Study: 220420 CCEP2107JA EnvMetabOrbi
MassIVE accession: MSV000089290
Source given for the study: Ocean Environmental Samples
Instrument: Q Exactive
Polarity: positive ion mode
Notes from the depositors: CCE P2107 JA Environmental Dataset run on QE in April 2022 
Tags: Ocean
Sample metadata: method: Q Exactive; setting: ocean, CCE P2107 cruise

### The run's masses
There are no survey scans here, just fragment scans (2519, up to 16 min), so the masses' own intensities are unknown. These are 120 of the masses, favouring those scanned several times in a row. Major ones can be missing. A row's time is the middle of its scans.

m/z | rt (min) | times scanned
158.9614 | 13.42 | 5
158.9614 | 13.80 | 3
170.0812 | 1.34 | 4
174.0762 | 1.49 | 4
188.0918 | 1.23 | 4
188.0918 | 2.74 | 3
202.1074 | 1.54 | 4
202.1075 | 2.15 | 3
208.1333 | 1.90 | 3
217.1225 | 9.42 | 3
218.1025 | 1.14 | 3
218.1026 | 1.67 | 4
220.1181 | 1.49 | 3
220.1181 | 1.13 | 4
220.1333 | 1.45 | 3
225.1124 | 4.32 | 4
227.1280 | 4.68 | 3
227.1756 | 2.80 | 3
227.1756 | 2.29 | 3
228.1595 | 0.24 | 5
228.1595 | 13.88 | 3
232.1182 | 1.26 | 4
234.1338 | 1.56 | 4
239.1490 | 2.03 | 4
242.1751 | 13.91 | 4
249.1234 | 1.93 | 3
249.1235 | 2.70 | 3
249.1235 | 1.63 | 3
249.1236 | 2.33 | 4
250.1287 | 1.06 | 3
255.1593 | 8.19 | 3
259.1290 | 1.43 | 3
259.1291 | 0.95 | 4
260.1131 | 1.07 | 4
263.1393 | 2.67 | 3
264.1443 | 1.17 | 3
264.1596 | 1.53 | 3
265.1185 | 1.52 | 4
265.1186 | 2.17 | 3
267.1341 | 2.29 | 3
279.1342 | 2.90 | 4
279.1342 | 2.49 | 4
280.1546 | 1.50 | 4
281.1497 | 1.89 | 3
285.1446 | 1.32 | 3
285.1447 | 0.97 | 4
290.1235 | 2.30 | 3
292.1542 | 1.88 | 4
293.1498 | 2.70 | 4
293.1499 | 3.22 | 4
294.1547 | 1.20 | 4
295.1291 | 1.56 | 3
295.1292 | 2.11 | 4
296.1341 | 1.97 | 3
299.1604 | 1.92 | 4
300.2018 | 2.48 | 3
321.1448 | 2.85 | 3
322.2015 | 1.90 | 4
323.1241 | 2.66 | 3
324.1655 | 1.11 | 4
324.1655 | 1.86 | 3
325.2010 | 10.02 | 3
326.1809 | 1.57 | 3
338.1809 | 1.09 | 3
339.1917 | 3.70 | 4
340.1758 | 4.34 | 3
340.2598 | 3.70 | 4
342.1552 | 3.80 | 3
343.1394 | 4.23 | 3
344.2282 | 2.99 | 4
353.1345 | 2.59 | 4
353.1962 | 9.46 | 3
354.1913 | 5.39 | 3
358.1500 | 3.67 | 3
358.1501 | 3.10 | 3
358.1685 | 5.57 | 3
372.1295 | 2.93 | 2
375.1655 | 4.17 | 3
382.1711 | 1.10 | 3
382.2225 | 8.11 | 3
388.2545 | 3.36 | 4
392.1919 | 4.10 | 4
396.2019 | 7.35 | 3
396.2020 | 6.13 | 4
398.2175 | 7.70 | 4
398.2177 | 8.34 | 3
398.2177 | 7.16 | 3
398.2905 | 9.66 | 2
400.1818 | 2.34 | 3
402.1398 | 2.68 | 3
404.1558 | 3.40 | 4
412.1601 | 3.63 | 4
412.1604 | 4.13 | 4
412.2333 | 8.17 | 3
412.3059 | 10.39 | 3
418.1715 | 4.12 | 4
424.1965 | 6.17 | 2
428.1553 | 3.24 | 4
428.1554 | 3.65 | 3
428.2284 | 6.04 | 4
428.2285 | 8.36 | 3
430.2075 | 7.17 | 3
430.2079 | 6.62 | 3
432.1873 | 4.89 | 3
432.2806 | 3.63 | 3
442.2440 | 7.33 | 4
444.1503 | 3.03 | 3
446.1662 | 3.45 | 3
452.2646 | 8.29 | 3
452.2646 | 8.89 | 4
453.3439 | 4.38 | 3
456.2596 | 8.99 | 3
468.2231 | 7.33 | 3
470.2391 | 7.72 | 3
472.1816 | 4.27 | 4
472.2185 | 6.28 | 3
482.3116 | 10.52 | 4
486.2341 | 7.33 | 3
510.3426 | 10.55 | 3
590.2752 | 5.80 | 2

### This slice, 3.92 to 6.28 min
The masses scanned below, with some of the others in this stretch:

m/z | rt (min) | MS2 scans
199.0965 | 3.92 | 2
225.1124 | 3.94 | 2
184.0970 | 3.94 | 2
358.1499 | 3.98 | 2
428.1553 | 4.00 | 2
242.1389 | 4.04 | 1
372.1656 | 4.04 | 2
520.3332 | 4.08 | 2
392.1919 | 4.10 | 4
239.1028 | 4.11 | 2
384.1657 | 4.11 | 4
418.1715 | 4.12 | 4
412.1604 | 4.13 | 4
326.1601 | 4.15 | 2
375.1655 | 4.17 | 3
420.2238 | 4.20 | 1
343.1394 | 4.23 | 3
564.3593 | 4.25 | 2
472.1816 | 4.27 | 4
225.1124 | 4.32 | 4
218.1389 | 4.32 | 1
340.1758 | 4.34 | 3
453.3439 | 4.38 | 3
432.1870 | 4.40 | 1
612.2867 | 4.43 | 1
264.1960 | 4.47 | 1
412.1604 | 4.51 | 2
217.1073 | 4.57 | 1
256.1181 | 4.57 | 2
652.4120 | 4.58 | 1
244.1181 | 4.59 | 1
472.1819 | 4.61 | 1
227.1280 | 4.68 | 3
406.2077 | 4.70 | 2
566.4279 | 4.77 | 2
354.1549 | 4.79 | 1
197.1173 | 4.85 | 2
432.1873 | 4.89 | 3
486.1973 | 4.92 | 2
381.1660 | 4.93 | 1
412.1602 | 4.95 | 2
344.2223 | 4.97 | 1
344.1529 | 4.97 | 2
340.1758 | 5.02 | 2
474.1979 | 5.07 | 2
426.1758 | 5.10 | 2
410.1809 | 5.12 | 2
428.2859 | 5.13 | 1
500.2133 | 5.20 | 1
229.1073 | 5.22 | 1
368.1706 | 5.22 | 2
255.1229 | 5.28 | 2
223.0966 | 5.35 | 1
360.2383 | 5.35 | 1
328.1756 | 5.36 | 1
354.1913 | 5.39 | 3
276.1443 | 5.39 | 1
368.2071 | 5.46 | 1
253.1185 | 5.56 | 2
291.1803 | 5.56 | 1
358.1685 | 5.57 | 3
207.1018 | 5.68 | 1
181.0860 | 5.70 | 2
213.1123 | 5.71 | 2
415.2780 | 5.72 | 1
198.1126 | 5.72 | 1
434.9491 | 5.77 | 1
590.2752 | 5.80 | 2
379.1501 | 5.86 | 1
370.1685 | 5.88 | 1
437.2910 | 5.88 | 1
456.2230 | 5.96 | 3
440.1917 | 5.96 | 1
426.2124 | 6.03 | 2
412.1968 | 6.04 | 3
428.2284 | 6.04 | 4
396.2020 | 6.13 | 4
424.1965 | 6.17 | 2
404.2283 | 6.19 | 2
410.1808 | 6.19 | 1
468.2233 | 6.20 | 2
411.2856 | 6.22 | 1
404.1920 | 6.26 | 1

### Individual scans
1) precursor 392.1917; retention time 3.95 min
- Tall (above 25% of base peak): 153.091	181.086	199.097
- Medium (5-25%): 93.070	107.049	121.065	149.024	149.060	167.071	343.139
Ion C17H30NO9+, likely [M+NH4]+ of C17H26O9; structure open. Estimated probability 0.84.
Peak assignments: 93.070: C7H9+; 107.049: C7H7O+; 121.065: C8H9O+; 149.024: C8H5O3+; 149.060: C9H9O2+; 153.091: C9H13O2+; 167.071: C9H11O3+; 181.086: C10H13O3+; 199.097: C10H15O4+; 343.139: C16H23O8+

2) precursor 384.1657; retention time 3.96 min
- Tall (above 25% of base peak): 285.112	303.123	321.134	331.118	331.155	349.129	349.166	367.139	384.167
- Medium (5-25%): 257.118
Composition C18H26NO8+; not identified further. Estimated probability 1.00.
Peak assignments: 257.118: C16H17O3+; 285.112: C17H17O4+; 303.123: C17H19O5+; 321.134: C17H21O6+; 331.118: C18H19O6+; 349.129: C18H21O7+; 367.139: C18H23O8+; 384.167: C18H26NO8+ (precursor)

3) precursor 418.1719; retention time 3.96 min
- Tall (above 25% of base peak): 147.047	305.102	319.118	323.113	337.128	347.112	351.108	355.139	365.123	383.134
Ion C18H28NO10+, likely [M+NH4]+ of C18H24O10; structure open. Estimated probability 0.95.
Peak assignments: 305.102: C16H17O6+; 319.118: C17H19O6+; 323.113: C16H19O7+; 337.128: C17H21O7+; 347.112: C18H19O7+; 351.108: C17H19O8+; 355.139: C17H23O8+; 365.123: C18H21O8+; 383.134: C18H23O9+

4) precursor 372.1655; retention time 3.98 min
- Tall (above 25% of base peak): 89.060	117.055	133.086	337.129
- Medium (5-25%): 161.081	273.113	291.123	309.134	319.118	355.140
Ion C17H26NO8+, likely [M+NH4]+ of C17H22O8; structure open. Estimated probability 0.90.
Peak assignments: 89.060: C4H9O2+; 117.055: C5H9O3+; 133.086: C6H13O3+; 161.081: C7H13O4+; 273.113: C16H17O4+; 291.123: C16H19O5+; 309.134: C16H21O6+; 319.118: C17H19O6+; 337.129: C17H21O7+; 355.140: C17H23O8+

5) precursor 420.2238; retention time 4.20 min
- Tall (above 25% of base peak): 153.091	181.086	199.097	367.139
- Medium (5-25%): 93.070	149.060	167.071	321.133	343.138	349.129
Tentative composition C19H34NO9+. The call may need more than this one scan. Estimated probability 0.55.
Peak assignments: 93.070: C7H9+; 149.060: C9H9O2+; 153.091: C9H13O2+; 167.071: C9H11O3+; 181.086: C10H13O3+; 199.097: C10H15O4+; 321.133: C17H21O6+; 343.138: C16H23O8+

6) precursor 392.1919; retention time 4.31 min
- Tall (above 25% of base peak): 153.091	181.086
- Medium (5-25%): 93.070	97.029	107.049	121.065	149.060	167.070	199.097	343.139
Ion C17H30NO9+, likely [M+NH4]+ of C17H26O9; structure open. Estimated probability 0.84.
Peak assignments: 93.070: C7H9+; 97.029: C5H5O2+; 107.049: C7H7O+; 121.065: C8H9O+; 149.060: C9H9O2+; 153.091: C9H13O2+; 167.070: C9H11O3+; 181.086: C10H13O3+; 199.097: C10H15O4+; 343.139: C16H23O8+

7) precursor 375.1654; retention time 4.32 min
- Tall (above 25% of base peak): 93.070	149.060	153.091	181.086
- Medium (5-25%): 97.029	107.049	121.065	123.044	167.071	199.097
This mass peaks at the same time as that of scan 1, and together they fit one molecule, C17H26O9, as [M+NH4]+ there and [M+H]+ here. That would make the ion C17H27O9+.
Peak assignments: 93.070: C7H9+; 97.029: C5H5O2+; 107.049: C7H7O+; 121.065: C8H9O+; 123.044: C7H7O2+; 149.060: C9H9O2+; 153.091: C9H13O2+; 167.071: C9H11O3+; 181.086: C10H13O3+; 199.097: C10H15O4+

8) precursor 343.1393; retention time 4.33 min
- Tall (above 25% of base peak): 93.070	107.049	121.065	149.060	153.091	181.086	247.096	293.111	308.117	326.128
Composition C16H23O8+; not identified further. Estimated probability 0.99.
Peak assignments: 93.070: C7H9+; 107.049: C7H7O+; 121.065: C8H9O+; 149.060: C9H9O2+; 153.091: C9H13O2+; 181.086: C10H13O3+; 247.096: C14H15O4+

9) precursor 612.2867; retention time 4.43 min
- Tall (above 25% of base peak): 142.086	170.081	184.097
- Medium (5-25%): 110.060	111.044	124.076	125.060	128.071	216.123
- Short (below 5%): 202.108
Tentative composition C26H46NO15+. Estimated probability 0.78. Class: Organooxygen compounds.
Peak assignments: 110.060: C6H8NO+; 111.044: C6H7O2+; 124.076: C7H10NO+; 125.060: C7H9O2+; 128.071: C6H10NO2+; 142.086: C7H12NO2+; 170.081: C8H12NO3+; 184.097: C9H14NO3+; 202.108: C9H16NO4+; 216.123: C10H18NO4+

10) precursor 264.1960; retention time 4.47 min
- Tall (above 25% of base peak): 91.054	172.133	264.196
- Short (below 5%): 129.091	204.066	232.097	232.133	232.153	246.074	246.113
Ion C16H26NO2+, likely [M]+ of C16H26NO2; structure open. Estimated probability 0.91.
Peak assignments: 91.054: C7H7+; 129.091: C7H13O2+; 172.133: C9H18NO2+; 264.196: C16H26NO2+ (precursor)
Candidates, with the chance of each: COC(=O)CCCCC[N+](C)(C)Cc1ccccc1 as [M]+ (in silico) 0.21; methyl 6-[benzyl(ethyl)amino]hexanoate, CCN(CCCCCC(=O)OC)Cc1ccccc1 as [M+H]+ 0.09; none of these 0.70

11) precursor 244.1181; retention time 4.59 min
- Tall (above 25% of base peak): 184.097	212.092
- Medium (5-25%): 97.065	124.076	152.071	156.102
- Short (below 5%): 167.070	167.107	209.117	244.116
Ion C11H18NO5+, likely [M+H]+ of C11H17NO5; structure open. Estimated probability 0.97. Class: Carboxylic acids and derivatives.
Peak assignments: 97.065: C6H9O+; 124.076: C7H10NO+; 152.071: C8H10NO2+; 156.102: C8H14NO2+; 184.097: C9H14NO3+; 212.092: C10H14NO4+; 244.116: C11H18NO5+ (precursor)

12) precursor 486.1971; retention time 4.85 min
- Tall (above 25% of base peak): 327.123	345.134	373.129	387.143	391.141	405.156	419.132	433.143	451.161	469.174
Composition C22H32NO11+; not identified further. Estimated probability 1.00.
Peak assignments: 327.123: C19H19O5+; 345.134: C19H21O6+; 373.129: C20H21O7+; 387.143: C21H23O7+; 405.156: C21H25O8+; 451.161: C22H27O10+

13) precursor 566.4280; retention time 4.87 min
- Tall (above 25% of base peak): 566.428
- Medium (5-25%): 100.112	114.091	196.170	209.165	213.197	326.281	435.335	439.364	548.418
Tentative composition C30H56N5O5+. Estimated probability 0.57.
Peak assignments: 100.112: C6H14N+; 114.091: C6H12NO+; 196.170: C12H22NO+; 209.165: C12H21N2O+; 213.197: C12H25N2O+; 326.281: C18H36N3O2+; 439.364: C24H47N4O3+; 548.418: C30H54N5O4+; 566.428: C30H56N5O5+ (precursor)

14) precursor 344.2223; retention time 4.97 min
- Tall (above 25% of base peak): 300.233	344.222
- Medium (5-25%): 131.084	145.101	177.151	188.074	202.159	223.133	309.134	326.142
Tentative composition C21H30NO3+. Estimated probability 0.66.
Peak assignments: 145.101: C11H13+; 177.151: C12H19N+•; 202.159: C14H20N+; 223.133: C13H19O3+; 300.233: C20H30NO+; 344.222: C21H30NO3+ (precursor)

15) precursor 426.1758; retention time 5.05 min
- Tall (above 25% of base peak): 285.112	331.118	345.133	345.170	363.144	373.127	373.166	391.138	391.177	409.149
Ion C20H28NO9+, likely [M+NH4]+ of C20H24O9; structure open. Estimated probability 0.98.
Peak assignments: 285.112: C17H17O4+; 331.118: C18H19O6+; 345.133: C19H21O6+; 363.144: C19H23O7+; 391.138: C20H23O8+; 409.149: C20H25O9+

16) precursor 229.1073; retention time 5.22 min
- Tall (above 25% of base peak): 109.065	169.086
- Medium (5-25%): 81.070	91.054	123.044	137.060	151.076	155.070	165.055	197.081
Ion C11H17O5+, likely [M+H]+ of C11H16O5; structure open. Estimated probability 0.92.
Peak assignments: 81.070: C6H9+; 91.054: C7H7+; 109.065: C7H9O+; 123.044: C7H7O2+; 137.060: C8H9O2+; 151.076: C9H11O2+; 155.070: C8H11O3+; 165.055: C9H9O3+; 169.086: C9H13O3+; 197.081: C10H13O4+

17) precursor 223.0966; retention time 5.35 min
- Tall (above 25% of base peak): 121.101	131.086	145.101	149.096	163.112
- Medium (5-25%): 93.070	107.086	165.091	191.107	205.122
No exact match. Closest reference: 12-hydroxyjasmonic acid, O=C(O)CC1CCC(=O)C1CC=CCCO ([M+H]+ 227.1278), shifted by -4.0313 (-H4). Likely C12H14O4, observed as [M+H]+. The scaffold is a hypothesis.
Peak assignments: 93.070: C7H9+; 107.086: C8H11+; 121.101: C9H13+; 131.086: C10H11+; 145.101: C11H13+; 149.096: C10H13O+; 165.091: C10H13O2+

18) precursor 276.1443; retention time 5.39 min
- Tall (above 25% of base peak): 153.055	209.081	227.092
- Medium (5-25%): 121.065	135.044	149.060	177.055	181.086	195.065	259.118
Ion C12H22NO6+, likely [M+NH4]+ of C12H18O6; structure open. Estimated probability 0.99.
Peak assignments: 121.065: C8H9O+; 135.044: C8H7O2+; 149.060: C9H9O2+; 177.055: C10H9O3+; 181.086: C10H13O3+; 195.065: C10H11O4+; 209.081: C11H13O4+; 227.092: C11H15O5+; 259.118: C12H19O6+

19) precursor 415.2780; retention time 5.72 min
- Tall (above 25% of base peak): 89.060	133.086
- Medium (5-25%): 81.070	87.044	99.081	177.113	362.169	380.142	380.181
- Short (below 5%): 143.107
Small ions: 133.086 C6H13O3+, 99.081 C6H11O+, 89.060 C4H9O2+, 87.044 C4H7O2+, 81.070 C6H9+. Commonly read as 133.086 (polyethylene glycol unit), 89.060 (polyethylene glycol unit), though other structures fit. No confident formula. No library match.

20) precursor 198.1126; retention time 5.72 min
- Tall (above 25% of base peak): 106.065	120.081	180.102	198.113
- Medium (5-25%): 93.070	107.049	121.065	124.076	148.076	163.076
Composition C10H16NO3+; not identified further. Estimated probability 1.00.
Peak assignments: 93.070: C7H9+; 106.065: C7H8N+; 107.049: C7H7O+; 120.081: C8H10N+; 121.065: C8H9O+; 124.076: C7H10NO+; 148.076: C9H10NO+; 163.076: C10H11O2+; 180.102: C10H14NO2+; 198.113: C10H16NO3+ (precursor)

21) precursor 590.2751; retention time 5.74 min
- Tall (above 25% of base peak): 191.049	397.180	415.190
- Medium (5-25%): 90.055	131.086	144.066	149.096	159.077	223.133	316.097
Small ions: 159.077 C6H11N2O3+, 149.096 C10H13O+, 144.066 C6H10NO3+, 131.086 C10H11+, 90.055 C3H8NO2+. Ranked ion formulas (unconfirmed): C26H44N3O10S+, score 0.38. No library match.

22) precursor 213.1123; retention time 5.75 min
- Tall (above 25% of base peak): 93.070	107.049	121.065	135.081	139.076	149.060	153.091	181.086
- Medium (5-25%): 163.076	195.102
Ion C11H17O4+, likely [M+H]+ of C11H16O4; structure open. Estimated probability 0.82.
Peak assignments: 93.070: C7H9+; 107.049: C7H7O+; 121.065: C8H9O+; 135.081: C9H11O+; 139.076: C8H11O2+; 149.060: C9H9O2+; 153.091: C9H13O2+; 163.076: C10H11O2+; 181.086: C10H13O3+; 195.102: C11H15O3+

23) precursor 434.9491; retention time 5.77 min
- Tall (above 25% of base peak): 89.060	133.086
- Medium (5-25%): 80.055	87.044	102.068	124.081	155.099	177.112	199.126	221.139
Small ions: 133.086 C6H13O3+, 89.060 C4H9O2+, 87.044 C4H7O2+. Commonly read as 133.086 (polyethylene glycol unit), 89.060 (polyethylene glycol unit), though other structures fit. No confident formula. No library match.

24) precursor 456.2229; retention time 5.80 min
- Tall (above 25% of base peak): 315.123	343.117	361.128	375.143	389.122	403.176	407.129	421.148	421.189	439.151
Ion C22H34NO9+, likely [M+NH4]+ of C22H30O9; structure open.

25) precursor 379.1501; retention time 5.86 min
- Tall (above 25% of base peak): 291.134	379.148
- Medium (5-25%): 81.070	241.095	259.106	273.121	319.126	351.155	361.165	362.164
Losses from the precursor: CO to 351.155. Small ions: 81.070 C6H9+. No confident formula. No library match.

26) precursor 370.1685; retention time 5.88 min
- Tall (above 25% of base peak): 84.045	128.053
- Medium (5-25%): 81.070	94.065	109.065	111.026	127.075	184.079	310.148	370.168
Ion C18H28NO5S+, likely [M+H]+ of C18H27NO5S; structure open. Estimated probability 0.83.
Peak assignments: 81.070: C6H9+; 84.045: C4H6NO+; 94.065: C6H8N+; 109.065: C7H9O+; 111.026: C6H7S+; 127.075: C7H11O2+; 128.053: C6H10NS+; 184.079: C9H14NOS+; 310.148: C16H24NO3S+; 370.168: C18H28NO5S+ (precursor)

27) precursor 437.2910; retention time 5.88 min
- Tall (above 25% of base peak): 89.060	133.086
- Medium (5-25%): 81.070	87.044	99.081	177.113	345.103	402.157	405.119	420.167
Small ions: 133.086 C6H13O3+, 99.081 C6H11O+, 89.060 C4H9O2+, 87.044 C4H7O2+, 81.070 C6H9+. Commonly read as 133.086 (polyethylene glycol unit), 89.060 (polyethylene glycol unit), though other structures fit. Ranked ion formulas (unconfirmed): C25H41O6+, score 0.20. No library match.

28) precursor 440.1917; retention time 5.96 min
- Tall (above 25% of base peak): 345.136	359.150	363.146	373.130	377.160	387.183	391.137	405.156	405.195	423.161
Composition C21H30NO9+; not identified further.

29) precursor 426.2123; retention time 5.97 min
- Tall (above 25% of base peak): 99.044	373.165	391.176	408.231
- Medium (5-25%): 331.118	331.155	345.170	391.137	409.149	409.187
Ion C21H32NO8+, likely [M+NH4]+ of C21H28O8; structure open. Estimated probability 0.95.
Peak assignments: 99.044: C5H7O2+; 331.118: C18H19O6+; 331.155: C19H23O5+; 345.170: C20H25O5+; 373.165: C21H25O6+; 391.176: C21H27O7+

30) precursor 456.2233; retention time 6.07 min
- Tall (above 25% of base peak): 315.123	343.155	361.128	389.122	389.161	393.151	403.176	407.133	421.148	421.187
Ion C22H34NO9+, likely [M+NH4]+ of C22H30O9; structure open.

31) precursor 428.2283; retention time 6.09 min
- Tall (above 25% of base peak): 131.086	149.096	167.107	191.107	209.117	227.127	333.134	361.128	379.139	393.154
Ion C21H34NO8+, likely [M+NH4]+ of C21H30O8; structure open. Estimated probability 0.89.
Peak assignments: 131.086: C10H11+; 149.096: C10H13O+; 167.107: C10H15O2+; 191.107: C12H15O2+; 209.117: C12H17O3+; 227.127: C12H19O4+; 333.134: C18H21O6+

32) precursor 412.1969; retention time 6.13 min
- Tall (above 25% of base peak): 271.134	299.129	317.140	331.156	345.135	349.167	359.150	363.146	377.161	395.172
Ion C20H30NO8+, likely [M+NH4]+ of C20H26O8; structure open.

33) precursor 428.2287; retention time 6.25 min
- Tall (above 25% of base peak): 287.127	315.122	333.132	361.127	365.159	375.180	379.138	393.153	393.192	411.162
Composition C21H34NO8+; not identified further.

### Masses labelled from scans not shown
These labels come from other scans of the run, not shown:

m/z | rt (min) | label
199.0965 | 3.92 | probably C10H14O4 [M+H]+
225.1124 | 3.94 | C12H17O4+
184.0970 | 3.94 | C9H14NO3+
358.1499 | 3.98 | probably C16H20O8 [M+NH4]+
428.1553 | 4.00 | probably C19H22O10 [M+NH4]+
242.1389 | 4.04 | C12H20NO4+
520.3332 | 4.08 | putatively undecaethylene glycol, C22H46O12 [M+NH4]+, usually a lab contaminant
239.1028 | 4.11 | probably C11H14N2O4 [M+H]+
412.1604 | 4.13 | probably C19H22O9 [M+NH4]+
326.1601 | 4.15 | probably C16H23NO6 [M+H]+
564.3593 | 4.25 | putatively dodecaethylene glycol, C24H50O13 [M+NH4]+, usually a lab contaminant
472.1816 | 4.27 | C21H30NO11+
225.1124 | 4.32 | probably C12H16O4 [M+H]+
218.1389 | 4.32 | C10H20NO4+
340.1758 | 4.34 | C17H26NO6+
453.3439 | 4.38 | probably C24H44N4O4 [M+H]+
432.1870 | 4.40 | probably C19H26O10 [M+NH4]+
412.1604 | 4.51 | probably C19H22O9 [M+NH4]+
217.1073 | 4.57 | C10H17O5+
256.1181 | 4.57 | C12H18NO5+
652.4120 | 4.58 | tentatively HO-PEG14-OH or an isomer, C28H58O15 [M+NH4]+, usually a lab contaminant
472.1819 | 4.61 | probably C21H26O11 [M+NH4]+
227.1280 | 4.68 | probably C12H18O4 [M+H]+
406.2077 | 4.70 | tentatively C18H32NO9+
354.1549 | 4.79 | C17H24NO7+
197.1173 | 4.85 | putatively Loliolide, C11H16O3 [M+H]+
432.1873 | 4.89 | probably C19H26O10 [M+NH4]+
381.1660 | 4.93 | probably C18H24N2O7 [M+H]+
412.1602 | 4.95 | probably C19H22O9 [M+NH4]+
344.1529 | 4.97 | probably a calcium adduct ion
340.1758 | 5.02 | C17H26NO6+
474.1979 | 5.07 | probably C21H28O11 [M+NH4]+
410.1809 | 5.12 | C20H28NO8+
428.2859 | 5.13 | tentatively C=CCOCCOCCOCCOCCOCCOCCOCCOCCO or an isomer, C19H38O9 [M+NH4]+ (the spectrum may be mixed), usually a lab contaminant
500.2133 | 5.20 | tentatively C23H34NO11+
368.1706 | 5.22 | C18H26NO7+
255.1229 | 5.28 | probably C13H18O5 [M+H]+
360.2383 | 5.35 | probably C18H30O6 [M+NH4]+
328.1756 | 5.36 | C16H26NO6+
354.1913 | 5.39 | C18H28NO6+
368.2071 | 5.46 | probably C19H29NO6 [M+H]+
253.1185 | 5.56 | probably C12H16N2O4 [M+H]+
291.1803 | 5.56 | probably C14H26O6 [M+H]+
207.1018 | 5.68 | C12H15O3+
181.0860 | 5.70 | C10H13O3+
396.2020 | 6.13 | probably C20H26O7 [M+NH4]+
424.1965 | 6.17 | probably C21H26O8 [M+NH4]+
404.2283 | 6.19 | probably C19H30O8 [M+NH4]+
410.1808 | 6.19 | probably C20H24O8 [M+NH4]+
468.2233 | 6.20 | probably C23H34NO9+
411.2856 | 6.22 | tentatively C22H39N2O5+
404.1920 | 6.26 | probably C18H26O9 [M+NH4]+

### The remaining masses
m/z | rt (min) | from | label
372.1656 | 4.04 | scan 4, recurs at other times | probably C17H22O8 [M+NH4]+ (perhaps background, or a peak's tail)
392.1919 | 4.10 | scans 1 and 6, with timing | probably [M+NH4]+ of the molecule that gives 375.1655 (C17H26O9)
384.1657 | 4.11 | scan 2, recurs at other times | C18H26NO8+ (perhaps background, or a peak's tail)
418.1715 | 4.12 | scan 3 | probably C18H24O10 [M+NH4]+
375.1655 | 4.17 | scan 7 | probably C17H26O9 [M+H]+
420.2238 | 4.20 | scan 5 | tentatively C19H34NO9+
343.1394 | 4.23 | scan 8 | C16H23O8+
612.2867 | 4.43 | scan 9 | tentatively C26H46NO15+
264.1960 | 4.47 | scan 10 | probably C16H26NO2 [M]+
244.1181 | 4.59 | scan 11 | probably C11H17NO5 [M+H]+
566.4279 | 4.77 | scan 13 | tentatively C30H56N5O5+
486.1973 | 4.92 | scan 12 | C22H32NO11+
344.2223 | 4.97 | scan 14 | tentatively C21H30NO3+
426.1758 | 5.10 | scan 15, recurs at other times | probably C20H24O9 [M+NH4]+ (perhaps background, or a peak's tail)
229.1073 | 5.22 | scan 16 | probably C11H16O5 [M+H]+
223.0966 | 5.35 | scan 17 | probably C12H14O4 [M+H]+
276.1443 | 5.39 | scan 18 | probably C12H18O6 [M+NH4]+
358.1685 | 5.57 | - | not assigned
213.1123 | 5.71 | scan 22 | probably C11H16O4 [M+H]+
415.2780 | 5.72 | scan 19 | not assigned
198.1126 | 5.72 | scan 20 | C10H16NO3+
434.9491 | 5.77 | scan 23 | not assigned
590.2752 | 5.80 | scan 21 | not assigned
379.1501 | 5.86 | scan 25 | not assigned
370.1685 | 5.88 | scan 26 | probably C18H27NO5S [M+H]+
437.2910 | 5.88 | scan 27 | not assigned
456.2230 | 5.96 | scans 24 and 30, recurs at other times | probably C22H30O9 [M+NH4]+ (perhaps background, or a peak's tail)
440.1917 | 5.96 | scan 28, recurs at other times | probably C21H30NO9+ (perhaps background, or a peak's tail)
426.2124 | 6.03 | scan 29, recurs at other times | probably C21H28O8 [M+NH4]+ (perhaps background, or a peak's tail)
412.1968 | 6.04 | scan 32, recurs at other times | probably C20H26O8 [M+NH4]+ (perhaps background, or a peak's tail)
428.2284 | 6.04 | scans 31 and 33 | probably C21H30O8 [M+NH4]+

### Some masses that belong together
- At 4.17 min, 2 masses probably come from one molecule, C17H26O9: 375.1655 [M+H]+ and 392.1919 [M+NH4]+.